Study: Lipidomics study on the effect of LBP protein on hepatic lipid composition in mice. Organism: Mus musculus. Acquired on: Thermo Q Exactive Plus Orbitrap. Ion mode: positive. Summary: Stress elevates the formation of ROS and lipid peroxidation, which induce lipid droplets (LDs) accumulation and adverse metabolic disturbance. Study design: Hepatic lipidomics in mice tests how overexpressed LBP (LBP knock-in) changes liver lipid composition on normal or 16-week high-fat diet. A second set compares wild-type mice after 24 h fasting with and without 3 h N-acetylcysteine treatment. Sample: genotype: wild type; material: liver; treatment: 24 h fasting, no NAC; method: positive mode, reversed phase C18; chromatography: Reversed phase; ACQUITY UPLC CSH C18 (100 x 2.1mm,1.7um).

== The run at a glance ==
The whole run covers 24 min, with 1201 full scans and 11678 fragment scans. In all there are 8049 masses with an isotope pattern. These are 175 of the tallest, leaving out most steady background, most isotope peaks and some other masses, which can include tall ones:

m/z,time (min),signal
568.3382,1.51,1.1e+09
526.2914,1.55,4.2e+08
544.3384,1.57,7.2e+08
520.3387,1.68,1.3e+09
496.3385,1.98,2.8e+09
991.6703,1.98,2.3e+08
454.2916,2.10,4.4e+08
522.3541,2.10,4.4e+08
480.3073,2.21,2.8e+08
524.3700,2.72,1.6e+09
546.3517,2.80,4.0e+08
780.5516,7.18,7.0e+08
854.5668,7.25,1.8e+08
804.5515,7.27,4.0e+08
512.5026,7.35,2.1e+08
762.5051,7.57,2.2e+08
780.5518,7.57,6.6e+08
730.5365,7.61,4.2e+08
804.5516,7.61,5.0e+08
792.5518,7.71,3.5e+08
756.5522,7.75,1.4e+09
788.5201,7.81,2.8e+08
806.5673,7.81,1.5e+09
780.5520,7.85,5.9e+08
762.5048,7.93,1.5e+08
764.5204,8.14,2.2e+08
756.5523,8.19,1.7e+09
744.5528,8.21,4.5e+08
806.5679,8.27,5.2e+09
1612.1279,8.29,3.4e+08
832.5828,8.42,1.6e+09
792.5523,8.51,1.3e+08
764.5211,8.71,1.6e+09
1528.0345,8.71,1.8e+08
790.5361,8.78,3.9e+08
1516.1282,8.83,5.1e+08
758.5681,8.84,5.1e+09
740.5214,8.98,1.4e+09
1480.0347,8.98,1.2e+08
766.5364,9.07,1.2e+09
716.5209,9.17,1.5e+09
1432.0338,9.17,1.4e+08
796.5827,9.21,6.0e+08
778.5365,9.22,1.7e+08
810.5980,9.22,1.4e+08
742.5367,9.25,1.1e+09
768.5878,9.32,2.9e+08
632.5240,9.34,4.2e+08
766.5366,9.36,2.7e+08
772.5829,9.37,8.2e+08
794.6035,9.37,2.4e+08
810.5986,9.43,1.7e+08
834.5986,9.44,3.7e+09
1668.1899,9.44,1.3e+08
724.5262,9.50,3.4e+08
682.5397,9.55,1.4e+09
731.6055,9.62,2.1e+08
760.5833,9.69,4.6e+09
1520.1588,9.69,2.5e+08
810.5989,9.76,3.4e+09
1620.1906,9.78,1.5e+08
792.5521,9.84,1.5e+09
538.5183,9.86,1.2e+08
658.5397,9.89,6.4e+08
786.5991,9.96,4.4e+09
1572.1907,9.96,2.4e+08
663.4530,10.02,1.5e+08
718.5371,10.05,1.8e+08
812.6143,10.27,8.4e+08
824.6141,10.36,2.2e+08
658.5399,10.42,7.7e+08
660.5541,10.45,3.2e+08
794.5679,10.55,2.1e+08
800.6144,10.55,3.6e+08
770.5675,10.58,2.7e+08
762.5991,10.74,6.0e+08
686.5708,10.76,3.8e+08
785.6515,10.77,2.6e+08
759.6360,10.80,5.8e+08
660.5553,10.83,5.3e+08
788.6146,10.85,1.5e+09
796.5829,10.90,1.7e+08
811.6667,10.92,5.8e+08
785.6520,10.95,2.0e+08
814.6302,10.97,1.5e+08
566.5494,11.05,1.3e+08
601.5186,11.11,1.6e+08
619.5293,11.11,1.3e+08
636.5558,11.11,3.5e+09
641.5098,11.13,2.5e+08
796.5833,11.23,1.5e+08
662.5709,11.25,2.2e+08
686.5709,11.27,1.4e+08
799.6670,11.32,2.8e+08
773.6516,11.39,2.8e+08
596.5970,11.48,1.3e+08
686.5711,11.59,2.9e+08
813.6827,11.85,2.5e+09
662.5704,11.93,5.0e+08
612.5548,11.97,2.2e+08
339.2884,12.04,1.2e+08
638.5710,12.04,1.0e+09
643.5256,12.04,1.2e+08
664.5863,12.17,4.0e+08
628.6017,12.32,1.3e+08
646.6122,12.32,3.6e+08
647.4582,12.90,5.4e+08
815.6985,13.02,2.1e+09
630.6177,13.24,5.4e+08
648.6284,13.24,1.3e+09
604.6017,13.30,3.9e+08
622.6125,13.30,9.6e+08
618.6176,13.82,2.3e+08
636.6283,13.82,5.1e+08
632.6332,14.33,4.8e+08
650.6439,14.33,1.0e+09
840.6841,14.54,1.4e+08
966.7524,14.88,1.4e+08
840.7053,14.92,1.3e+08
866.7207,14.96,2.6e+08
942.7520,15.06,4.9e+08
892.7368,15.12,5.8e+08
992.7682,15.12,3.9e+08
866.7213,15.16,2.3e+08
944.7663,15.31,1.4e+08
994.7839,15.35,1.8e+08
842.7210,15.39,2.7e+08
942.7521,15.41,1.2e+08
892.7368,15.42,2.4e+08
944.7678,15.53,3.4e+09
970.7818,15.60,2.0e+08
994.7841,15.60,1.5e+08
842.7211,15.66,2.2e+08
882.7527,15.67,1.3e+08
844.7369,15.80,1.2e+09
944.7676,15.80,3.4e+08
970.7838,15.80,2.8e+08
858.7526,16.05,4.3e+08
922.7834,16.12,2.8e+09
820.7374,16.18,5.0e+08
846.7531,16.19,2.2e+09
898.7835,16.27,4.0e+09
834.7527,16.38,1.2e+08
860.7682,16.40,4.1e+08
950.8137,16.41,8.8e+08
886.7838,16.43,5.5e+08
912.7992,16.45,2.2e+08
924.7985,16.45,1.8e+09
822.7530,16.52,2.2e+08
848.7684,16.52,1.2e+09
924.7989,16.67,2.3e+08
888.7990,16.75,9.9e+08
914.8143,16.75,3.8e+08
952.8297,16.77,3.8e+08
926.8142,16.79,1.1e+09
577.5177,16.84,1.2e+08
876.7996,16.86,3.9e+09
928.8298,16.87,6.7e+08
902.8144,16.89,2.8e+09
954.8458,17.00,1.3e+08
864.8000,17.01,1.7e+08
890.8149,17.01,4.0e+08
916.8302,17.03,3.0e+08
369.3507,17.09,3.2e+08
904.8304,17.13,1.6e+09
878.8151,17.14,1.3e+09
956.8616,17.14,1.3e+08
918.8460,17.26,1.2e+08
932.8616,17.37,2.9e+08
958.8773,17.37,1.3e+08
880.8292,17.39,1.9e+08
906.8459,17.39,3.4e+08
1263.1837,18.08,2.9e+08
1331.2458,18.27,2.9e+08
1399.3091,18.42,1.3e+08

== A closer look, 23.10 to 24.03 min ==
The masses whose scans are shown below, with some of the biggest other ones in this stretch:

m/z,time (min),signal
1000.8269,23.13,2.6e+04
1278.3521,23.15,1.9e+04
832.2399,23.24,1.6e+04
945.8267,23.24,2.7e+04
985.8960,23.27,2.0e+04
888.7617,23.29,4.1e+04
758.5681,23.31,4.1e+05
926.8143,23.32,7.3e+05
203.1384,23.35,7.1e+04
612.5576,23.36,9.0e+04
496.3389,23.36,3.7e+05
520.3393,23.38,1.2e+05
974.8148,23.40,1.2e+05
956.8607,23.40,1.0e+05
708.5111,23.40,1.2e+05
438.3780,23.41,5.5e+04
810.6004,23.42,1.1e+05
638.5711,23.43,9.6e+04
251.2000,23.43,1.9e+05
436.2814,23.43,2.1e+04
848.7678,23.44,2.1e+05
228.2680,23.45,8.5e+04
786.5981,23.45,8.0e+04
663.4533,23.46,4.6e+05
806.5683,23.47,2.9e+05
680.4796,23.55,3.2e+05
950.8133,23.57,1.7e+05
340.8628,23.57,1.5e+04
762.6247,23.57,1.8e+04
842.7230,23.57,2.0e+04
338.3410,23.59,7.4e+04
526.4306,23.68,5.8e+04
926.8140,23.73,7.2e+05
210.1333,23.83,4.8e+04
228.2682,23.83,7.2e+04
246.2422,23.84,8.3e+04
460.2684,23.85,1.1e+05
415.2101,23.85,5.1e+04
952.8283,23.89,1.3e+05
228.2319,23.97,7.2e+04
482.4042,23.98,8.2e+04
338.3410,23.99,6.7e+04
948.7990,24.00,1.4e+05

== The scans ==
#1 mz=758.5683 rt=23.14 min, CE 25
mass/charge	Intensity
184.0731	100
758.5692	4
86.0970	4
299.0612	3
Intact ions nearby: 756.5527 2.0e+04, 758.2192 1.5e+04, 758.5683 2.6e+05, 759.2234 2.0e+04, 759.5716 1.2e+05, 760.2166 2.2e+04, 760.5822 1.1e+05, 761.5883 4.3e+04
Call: Level 3: PC 34:2 | C42H80NO8P | [M+H]+. Sum composition; the individual chains are not resolved.
Peak assignments:
- m/z 184.0731 C5H15NO4P+
- m/z 758.5692 C42H81NO8P+ precursor

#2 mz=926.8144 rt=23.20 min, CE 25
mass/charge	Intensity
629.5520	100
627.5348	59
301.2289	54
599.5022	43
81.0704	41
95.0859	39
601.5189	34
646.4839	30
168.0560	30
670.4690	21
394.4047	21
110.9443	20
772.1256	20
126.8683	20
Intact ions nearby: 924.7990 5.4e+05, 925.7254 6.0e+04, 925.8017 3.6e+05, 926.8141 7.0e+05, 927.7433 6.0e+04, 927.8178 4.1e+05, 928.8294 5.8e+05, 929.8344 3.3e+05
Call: Ion formula C59H108NO6+; adduct and structure open. (p = 1.00).
Peak assignments:
- m/z 81.0704 C6H9+
- m/z 95.0859 C7H11+
- m/z 394.4047 C26H52NO+
- m/z 599.5022 C39H67O4+
- m/z 601.5189 C39H69O4+
- m/z 627.5348 C41H71O4+
- m/z 629.5520 C41H73O4+

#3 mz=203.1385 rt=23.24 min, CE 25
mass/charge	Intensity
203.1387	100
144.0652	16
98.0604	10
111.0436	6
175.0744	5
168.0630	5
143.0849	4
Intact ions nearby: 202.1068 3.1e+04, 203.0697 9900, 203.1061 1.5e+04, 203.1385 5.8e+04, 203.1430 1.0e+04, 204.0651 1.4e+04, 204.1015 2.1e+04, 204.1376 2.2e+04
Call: Ion formula C9H19N2O3+; adduct and structure open. (p = 0.97).
Chance of each structure for C9H19N2O3 [M]+:
- C[N+](C)(C)CCCC(=O)NCC(=O)O (in silico), p=0.13
- C[N+](C)(C)CC(=O)NCCCC(=O)O (in silico), p=0.03
- something else, p=0.84
Peak assignments:
- m/z 98.0604 C5H8NO+ (C4H11NO2 lost)
- m/z 111.0436 C6H7O2+
- m/z 144.0652 C6H10NO3+ (C3H9N lost)
- m/z 203.1387 C9H19N2O3+ precursor

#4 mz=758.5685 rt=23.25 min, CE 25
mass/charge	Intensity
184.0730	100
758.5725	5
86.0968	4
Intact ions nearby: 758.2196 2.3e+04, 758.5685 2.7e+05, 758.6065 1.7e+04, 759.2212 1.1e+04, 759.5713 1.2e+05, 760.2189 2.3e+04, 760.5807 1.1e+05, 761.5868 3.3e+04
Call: [M+H]+ of PC 34:2, C42H80NO8P. (p = 0.99).
Peak assignments:
- m/z 184.0730 C5H15NO4P+
- m/z 758.5725 C42H81NO8P+ precursor

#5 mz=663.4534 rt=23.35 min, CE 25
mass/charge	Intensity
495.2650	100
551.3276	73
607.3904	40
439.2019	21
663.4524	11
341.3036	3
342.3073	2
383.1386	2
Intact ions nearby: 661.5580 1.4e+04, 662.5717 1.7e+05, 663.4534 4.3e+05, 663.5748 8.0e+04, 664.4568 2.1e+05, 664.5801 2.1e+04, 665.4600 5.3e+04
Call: Putatively Tris(2,4-di-tert-butylphenyl)phosphate (C42H63O4P, [M+H]+): CC(C)(C)c1ccc(OP(=O)(Oc2ccc(C(C)(C)C)cc2C(C)(C)C)Oc2ccc(C(C)(C)C)cc2C(C)(C)C)c(C(C)(C)C)c1.
Peak assignments:
- m/z 495.2650 C30H40O4P+ (C12H24 lost)
- m/z 551.3276 C34H48O4P+ (C8H16 lost)
- m/z 607.3904 C38H56O4P+ (C4H8 lost)
- m/z 663.4524 C42H64O4P+ precursor

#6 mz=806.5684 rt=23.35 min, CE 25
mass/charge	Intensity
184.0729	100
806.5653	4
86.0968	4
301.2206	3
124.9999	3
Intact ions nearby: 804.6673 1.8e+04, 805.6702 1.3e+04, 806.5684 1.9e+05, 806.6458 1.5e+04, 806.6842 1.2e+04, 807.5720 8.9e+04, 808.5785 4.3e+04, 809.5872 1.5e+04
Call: Lipid: PC 38:6 (C46H80NO8P, [M+H]+).
Peak assignments:
- m/z 86.0968 C5H12N+
- m/z 184.0729 C5H15NO4P+
- m/z 806.5653 C46H81NO8P+ precursor

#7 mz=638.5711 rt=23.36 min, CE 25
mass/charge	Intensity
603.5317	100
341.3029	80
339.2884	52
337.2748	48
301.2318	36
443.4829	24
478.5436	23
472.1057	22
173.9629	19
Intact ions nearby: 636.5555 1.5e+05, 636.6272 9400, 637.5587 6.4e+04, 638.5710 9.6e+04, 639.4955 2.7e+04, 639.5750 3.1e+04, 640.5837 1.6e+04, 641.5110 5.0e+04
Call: Lipid: DG 36:2 (C39H72O5, [M+NH4]+). Only the total of carbons and double bonds is known.
Peak assignments:
- m/z 337.2748 C21H37O3+
- m/z 339.2884 C21H39O3+

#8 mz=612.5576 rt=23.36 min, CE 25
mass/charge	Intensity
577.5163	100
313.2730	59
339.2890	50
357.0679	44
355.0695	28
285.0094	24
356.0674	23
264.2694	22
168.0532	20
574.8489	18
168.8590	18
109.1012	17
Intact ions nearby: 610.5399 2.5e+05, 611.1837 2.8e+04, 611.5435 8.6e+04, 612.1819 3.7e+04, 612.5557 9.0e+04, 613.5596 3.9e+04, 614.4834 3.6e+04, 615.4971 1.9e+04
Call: Ion formula C37H74NO5+; adduct and structure open.

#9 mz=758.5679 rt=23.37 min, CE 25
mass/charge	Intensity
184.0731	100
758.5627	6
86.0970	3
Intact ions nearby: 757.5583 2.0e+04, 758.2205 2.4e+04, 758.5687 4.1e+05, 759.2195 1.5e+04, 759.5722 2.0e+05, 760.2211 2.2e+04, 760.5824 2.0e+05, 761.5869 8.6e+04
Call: [M+H]+ of PC 34:2, C42H80NO8P (rule-based lipid annotation).
Peak assignments:
- m/z 184.0731 C5H15NO4P+
- m/z 758.5627 C42H81NO8P+ precursor

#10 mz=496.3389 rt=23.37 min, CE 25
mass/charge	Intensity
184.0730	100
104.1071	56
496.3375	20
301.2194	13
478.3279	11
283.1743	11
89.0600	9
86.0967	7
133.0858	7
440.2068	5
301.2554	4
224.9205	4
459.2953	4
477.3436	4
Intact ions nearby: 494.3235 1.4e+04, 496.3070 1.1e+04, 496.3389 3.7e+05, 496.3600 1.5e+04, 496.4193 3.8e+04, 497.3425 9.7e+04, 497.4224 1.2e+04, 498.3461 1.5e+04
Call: Level 3: LPC 16:0 | C24H50NO7P | [M+H]+.
Peak assignments:
- m/z 86.0967 C5H12N+
- m/z 104.1071 C5H14NO+
- m/z 184.0730 C5H15NO4P+
- m/z 478.3279 C24H49NO6P+ (H2O lost)
- m/z 496.3375 C24H51NO7P+ precursor

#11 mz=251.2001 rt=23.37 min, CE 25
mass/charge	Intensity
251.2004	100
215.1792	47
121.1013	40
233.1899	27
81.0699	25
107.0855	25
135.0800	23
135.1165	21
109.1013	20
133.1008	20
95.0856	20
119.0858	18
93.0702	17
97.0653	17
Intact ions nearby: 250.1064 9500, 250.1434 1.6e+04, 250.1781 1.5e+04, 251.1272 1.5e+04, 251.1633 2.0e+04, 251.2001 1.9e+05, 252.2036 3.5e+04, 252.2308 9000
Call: Ion formula C16H27O2+; adduct and structure open. (p = 1.00).
Peak assignments:
- m/z 81.0699 C6H9+ (C10H18O2 lost)
- m/z 93.0702 C7H9+ (C9H18O2 lost)
- m/z 95.0856 C7H11+ (C9H16O2 lost)
- m/z 97.0653 C6H9O+ (C10H18O lost)
- m/z 107.0855 C8H11+ (C8H16O2 lost)
- m/z 109.1013 C8H13+ (C8H14O2 lost)
- m/z 119.0858 C9H11+ (C7H16O2 lost)
- m/z 121.1013 C9H13+ (C7H14O2 lost)
- m/z 133.1008 C10H13+ (C6H14O2 lost)
- m/z 135.0800 C9H11O+ (C7H16O lost)
- m/z 135.1165 C10H15+ (C6H12O2 lost)
- m/z 215.1792 C16H23+ (2 H2O lost)
- m/z 233.1899 C16H25O+ (H2O lost)
- m/z 251.2004 C16H27O2+ precursor

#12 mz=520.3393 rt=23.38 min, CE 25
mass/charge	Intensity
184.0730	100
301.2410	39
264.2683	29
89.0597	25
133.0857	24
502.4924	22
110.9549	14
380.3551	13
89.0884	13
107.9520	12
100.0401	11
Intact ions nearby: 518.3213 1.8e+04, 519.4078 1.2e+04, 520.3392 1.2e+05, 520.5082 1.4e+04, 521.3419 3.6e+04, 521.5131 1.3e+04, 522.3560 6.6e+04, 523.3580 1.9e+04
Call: Tentatively the lipid LPC 18:2 (C26H50NO7P, [M+H]+). (p = 0.59).
Peak assignments:
- m/z 100.0401 C4H6NO2+
- m/z 184.0730 C5H15NO4P+
- m/z 264.2683 C18H34N+

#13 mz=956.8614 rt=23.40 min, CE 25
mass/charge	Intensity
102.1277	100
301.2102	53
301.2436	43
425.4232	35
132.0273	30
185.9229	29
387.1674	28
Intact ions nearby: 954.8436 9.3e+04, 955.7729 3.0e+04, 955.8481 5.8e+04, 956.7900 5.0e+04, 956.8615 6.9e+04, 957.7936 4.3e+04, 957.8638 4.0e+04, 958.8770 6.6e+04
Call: Tentative composition C61H114NO6+.

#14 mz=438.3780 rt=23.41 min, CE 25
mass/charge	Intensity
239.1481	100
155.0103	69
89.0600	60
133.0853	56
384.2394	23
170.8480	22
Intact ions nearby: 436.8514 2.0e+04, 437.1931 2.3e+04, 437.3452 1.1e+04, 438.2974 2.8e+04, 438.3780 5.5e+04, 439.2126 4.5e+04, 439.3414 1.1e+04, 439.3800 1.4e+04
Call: Ion formula C23H52NO6+; adduct and structure open. A better scan would help confirm this.

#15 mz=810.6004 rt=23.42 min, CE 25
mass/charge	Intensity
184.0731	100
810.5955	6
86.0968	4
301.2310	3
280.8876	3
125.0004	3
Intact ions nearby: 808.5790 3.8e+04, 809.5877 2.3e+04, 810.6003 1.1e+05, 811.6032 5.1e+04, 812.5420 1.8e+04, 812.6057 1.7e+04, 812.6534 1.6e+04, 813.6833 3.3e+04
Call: Fragments are those of a phosphatidylcholine. Mass fits PC 38:4, C46H84NO8P, as [M+H]+.
Peak assignments:
- m/z 86.0968 C5H12N+
- m/z 184.0731 C5H15NO4P+
- m/z 810.5955 C46H85NO8P+ precursor

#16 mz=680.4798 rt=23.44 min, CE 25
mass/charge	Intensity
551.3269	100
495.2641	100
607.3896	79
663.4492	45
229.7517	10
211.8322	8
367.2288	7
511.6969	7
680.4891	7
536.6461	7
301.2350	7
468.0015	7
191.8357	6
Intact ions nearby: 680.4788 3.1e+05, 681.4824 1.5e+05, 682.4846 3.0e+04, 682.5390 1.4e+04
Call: Ion formula C42H67NO4P+; adduct and structure open. Another ion of the same compound would help confirm this. (p = 0.97).
Peak assignments:
- m/z 551.3269 C34H48O4P+ (C8H19N lost)
- m/z 607.3896 C38H56O4P+ (C4H11N lost)
- m/z 680.4891 C42H67NO4P+ precursor

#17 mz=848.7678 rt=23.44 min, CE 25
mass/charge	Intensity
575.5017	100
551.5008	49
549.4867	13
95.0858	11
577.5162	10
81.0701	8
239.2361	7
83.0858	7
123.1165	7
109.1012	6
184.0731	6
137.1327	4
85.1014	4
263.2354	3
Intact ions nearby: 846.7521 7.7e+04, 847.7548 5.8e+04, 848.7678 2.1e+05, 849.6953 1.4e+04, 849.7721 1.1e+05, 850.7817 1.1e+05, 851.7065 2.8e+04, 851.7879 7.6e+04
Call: Lipid: TG 50:2 (C53H98O6, [M+NH4]+). Only the total of carbons and double bonds is known.
Peak assignments:
- m/z 81.0701 C6H9+
- m/z 83.0858 C6H11+
- m/z 95.0858 C7H11+
- m/z 109.1012 C8H13+
- m/z 123.1165 C9H15+
- m/z 549.4867 C35H65O4+
- m/z 575.5017 C37H67O4+

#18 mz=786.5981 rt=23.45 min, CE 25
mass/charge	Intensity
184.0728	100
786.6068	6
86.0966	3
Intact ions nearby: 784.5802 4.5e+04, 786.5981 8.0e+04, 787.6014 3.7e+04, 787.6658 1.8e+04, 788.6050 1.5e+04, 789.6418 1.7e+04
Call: Level 3: PC 36:2 | C44H84NO8P | [M+H]+.
Peak assignments:
- m/z 184.0728 C5H15NO4P+
- m/z 786.6068 C44H85NO8P+ precursor

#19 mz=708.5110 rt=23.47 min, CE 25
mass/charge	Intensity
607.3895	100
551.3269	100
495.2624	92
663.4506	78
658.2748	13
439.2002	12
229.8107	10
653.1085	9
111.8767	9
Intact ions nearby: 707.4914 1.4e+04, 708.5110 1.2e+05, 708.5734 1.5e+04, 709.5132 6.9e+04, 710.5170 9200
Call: Formula candidates: C37H76NO7P2+ 0.32.

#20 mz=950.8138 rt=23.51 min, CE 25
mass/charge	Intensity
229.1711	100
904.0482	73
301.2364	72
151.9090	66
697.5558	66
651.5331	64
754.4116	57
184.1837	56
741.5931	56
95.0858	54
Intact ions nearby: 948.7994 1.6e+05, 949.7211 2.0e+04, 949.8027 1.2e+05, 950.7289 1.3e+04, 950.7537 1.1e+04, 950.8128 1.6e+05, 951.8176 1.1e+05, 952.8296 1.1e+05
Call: Tentative composition C61H108NO6+.

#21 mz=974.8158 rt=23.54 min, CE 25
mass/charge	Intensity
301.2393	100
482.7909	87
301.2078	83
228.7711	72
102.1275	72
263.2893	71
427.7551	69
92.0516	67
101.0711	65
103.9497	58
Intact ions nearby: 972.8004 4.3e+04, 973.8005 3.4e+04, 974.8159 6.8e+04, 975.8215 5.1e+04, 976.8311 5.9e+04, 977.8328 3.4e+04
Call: Tentative composition C63H108NO6+. Much of the strong signal is not assigned to this ion.

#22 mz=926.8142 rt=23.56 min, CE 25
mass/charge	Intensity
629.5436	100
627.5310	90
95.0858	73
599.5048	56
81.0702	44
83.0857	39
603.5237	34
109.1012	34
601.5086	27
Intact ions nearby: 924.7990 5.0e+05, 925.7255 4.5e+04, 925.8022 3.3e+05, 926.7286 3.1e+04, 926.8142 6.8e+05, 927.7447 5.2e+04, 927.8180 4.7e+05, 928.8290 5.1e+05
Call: Ion formula C59H108NO6+; adduct and structure open. (p = 0.99). Class: Glycerolipids.
Peak assignments:
- m/z 81.0702 C6H9+
- m/z 83.0857 C6H11+
- m/z 95.0858 C7H11+
- m/z 109.1012 C8H13+
- m/z 599.5048 C39H67O4+
- m/z 601.5086 C38H67NO4+•
- m/z 603.5237 C38H69NO4+•

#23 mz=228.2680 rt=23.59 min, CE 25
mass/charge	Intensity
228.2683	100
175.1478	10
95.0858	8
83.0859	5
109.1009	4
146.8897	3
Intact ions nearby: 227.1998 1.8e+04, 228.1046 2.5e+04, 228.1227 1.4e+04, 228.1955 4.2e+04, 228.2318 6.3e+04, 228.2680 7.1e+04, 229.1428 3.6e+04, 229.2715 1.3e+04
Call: Ion formula C15H34N+; adduct and structure open. A better scan would help confirm this. The spectrum may be mixed.

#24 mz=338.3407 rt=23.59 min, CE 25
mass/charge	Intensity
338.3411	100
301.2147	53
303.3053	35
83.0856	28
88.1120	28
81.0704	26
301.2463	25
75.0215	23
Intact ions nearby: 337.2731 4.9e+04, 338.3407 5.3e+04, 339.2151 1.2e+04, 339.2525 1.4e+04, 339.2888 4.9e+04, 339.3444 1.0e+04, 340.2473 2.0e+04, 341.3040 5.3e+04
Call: Tentative composition C22H44NO+. (p = 0.82).
Peak assignments:
- m/z 81.0704 C6H9+
- m/z 83.0856 C6H11+
- m/z 88.1120 C5H14N+
- m/z 303.3053 C22H39+ (H2O + NH3 lost)
- m/z 338.3411 C22H44NO+ precursor

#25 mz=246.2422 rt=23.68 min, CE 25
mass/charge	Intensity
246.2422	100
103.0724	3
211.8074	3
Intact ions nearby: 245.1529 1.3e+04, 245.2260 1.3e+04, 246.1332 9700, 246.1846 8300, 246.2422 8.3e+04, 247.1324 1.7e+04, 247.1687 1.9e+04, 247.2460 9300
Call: Ion formula C14H32NO2+; adduct and structure open. A better scan would help confirm this.

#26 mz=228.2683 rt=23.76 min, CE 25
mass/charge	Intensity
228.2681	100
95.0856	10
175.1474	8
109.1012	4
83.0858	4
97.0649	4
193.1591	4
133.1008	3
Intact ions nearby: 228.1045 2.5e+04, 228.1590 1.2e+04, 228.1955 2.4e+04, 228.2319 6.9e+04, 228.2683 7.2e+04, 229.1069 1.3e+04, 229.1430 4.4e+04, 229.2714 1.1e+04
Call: Tentative composition C15H34N+. The spectrum may be mixed.

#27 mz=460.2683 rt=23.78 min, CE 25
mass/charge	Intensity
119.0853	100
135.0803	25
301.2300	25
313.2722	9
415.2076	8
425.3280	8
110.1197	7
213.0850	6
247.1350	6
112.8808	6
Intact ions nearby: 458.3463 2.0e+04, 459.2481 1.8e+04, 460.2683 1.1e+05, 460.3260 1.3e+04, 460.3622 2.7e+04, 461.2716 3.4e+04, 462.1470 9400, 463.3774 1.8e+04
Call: Tentative composition C26H38NO6+. A better scan would help confirm this. (p = 0.85).
Peak assignments:
- m/z 119.0853 C9H11+
- m/z 135.0803 C9H11O+

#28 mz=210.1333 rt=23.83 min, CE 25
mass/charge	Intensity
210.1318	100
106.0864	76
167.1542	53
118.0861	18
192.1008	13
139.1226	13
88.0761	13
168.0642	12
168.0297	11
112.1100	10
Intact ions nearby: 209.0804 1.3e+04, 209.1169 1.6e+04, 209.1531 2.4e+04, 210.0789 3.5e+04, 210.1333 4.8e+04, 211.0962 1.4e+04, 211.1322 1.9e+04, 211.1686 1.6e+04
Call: [M+H]+ of C8H19NO5; best candidate, uncertain: bis-tris, OCCN(CCO)C(CO)(CO)CO. The spectrum may be mixed.

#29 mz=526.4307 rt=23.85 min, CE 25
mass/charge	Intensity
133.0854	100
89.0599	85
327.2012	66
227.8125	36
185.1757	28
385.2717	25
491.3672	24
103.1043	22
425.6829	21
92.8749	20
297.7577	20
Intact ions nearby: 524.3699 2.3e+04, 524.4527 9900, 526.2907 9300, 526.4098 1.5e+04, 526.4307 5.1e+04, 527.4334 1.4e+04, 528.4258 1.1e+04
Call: Tentative composition C27H60NO8+. (p = 0.59).
Chance of each structure for C27H56O8 [M+NH4]+:
- CCCCCCCCCCCCCOCCOCCOCCOCCOCCOCCOCCO, p=0.11
- something else, p=0.89
Peak assignments:
- m/z 327.2012 C14H31O8+ (C13H29N lost)

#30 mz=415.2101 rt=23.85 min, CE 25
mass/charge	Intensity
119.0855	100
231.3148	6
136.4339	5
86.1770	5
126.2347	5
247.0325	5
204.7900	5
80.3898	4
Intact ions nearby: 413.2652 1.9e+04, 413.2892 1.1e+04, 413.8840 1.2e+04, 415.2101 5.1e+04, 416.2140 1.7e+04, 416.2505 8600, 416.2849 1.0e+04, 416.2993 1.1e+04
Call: Tentative composition C24H31O6+. (p = 0.78).
Peak assignments:
- m/z 119.0855 C9H11+

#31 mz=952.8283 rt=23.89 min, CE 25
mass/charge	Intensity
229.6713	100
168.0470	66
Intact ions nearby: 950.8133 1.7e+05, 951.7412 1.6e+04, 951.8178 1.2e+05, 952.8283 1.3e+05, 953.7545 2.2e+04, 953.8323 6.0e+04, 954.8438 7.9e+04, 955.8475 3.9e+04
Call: Tentative composition C61H110NO6+. A better scan would help confirm this.

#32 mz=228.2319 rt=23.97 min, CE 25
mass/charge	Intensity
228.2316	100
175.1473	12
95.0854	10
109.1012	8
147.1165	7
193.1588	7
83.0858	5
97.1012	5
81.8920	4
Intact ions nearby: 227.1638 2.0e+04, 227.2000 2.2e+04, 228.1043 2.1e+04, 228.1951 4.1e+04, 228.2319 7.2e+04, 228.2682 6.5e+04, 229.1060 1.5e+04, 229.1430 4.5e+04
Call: Tentative composition C14H30NO+. Another ion of the same compound would help confirm this. The spectrum may be mixed.

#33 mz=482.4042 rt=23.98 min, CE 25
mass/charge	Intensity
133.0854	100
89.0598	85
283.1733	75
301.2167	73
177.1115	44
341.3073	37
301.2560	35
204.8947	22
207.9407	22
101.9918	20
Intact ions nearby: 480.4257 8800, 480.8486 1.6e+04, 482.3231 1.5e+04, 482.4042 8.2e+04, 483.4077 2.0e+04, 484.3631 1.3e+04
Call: Ion formula C25H56NO7+; adduct and structure open. A better scan would help confirm this.

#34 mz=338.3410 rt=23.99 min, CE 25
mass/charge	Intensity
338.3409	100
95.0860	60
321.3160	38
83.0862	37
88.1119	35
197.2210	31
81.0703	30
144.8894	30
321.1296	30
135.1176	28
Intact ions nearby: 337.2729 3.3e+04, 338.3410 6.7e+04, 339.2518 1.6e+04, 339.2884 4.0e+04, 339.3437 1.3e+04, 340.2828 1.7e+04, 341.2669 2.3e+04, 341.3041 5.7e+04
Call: Likely formula C22H43NO ([M+H]+, ion C22H44NO+). (p = 0.70).
Peak assignments:
- m/z 81.0703 C6H9+
- m/z 83.0862 C6H11+
- m/z 88.1119 C5H14N+
- m/z 95.0860 C7H11+
- m/z 135.1176 C10H15+
- m/z 321.3160 C22H41O+ (NH3 lost)
- m/z 338.3409 C22H44NO+ precursor

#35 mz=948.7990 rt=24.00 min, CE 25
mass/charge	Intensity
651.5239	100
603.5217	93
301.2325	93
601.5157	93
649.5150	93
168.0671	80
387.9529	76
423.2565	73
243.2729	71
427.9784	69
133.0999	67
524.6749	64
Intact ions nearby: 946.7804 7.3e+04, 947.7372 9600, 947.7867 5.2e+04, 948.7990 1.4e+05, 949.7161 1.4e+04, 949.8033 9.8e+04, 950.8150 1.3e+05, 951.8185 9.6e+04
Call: Tentative composition C61H106NO6+.

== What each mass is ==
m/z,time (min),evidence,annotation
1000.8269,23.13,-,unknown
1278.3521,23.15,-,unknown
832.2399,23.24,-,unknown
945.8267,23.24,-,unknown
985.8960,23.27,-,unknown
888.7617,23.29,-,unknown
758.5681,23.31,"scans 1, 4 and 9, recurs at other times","PC 34:2, C42H80NO8P [M+H]+ (perhaps background, or a peak's tail)"
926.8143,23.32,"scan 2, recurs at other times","C59H108NO6+ (perhaps background, or a peak's tail)"
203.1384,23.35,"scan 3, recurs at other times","C9H19N2O3+ (perhaps background, or a peak's tail)"
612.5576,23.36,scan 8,probably C37H74NO5+
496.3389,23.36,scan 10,"LPC 16:0, C24H50NO7P [M+H]+"
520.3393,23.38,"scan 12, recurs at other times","tentatively LPC 18:2, C26H50NO7P [M+H]+ (perhaps background, or a peak's tail)"
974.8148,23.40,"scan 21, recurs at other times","tentatively C63H108NO6+ (the spectrum may be mixed) (perhaps background, or a peak's tail)"
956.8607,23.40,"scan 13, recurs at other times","tentatively C61H114NO6+ (perhaps background, or a peak's tail)"
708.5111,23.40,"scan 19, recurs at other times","unknown (perhaps background, or a peak's tail)"
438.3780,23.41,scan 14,probably C23H52NO6+
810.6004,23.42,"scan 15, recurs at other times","PC 38:4, C46H84NO8P [M+H]+ (perhaps background, or a peak's tail)"
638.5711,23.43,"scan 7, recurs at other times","DG 36:2, C39H72O5 [M+NH4]+ (perhaps background, or a peak's tail)"
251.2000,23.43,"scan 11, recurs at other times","C16H27O2+ (perhaps background, or a peak's tail)"
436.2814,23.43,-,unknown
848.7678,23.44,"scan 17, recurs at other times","TG 50:2, C53H98O6 [M+NH4]+ (perhaps background, or a peak's tail)"
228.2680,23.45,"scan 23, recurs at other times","probably C15H34N+ (the spectrum may be mixed) (perhaps background, or a peak's tail)"
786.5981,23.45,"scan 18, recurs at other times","PC 36:2, C44H84NO8P [M+H]+ (perhaps background, or a peak's tail)"
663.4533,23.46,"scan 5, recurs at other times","putatively Tris(2,4-di-tert-butylphenyl)phosphate, C42H63O4P [M+H]+, usually a lab contaminant (perhaps background, or a peak's tail)"
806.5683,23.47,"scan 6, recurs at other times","PC 38:6, C46H80NO8P [M+H]+ (perhaps background, or a peak's tail)"
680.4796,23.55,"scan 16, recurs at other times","probably C42H67NO4P+ (perhaps background, or a peak's tail)"
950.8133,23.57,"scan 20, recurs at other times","tentatively C61H108NO6+ (perhaps background, or a peak's tail)"
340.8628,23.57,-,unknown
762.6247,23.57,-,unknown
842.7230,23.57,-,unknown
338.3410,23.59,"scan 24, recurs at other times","tentatively C22H44NO+ (perhaps background, or a peak's tail)"
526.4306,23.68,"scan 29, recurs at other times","tentatively C27H60NO8+ (perhaps background, or a peak's tail)"
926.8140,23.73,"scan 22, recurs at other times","C59H108NO6+ (perhaps background, or a peak's tail)"
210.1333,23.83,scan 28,"tentatively bis-tris, C8H19NO5 [M+H]+ (the spectrum may be mixed), usually a lab contaminant"
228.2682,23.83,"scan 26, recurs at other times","tentatively C15H34N+ (the spectrum may be mixed) (perhaps background, or a peak's tail)"
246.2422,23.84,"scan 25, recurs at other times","probably C14H32NO2+ (perhaps background, or a peak's tail)"
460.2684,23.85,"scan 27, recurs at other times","tentatively C26H38NO6+ (perhaps background, or a peak's tail)"
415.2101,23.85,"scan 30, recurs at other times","tentatively C24H31O6+ (perhaps background, or a peak's tail)"
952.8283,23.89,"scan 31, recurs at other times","tentatively C61H110NO6+ (perhaps background, or a peak's tail)"
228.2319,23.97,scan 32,tentatively C14H30NO+ (the spectrum may be mixed)
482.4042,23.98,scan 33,probably C25H56NO7+
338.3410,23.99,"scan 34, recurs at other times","probably C22H43NO [M+H]+ (perhaps background, or a peak's tail)"
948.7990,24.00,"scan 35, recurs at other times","tentatively C61H106NO6+ (perhaps background, or a peak's tail)"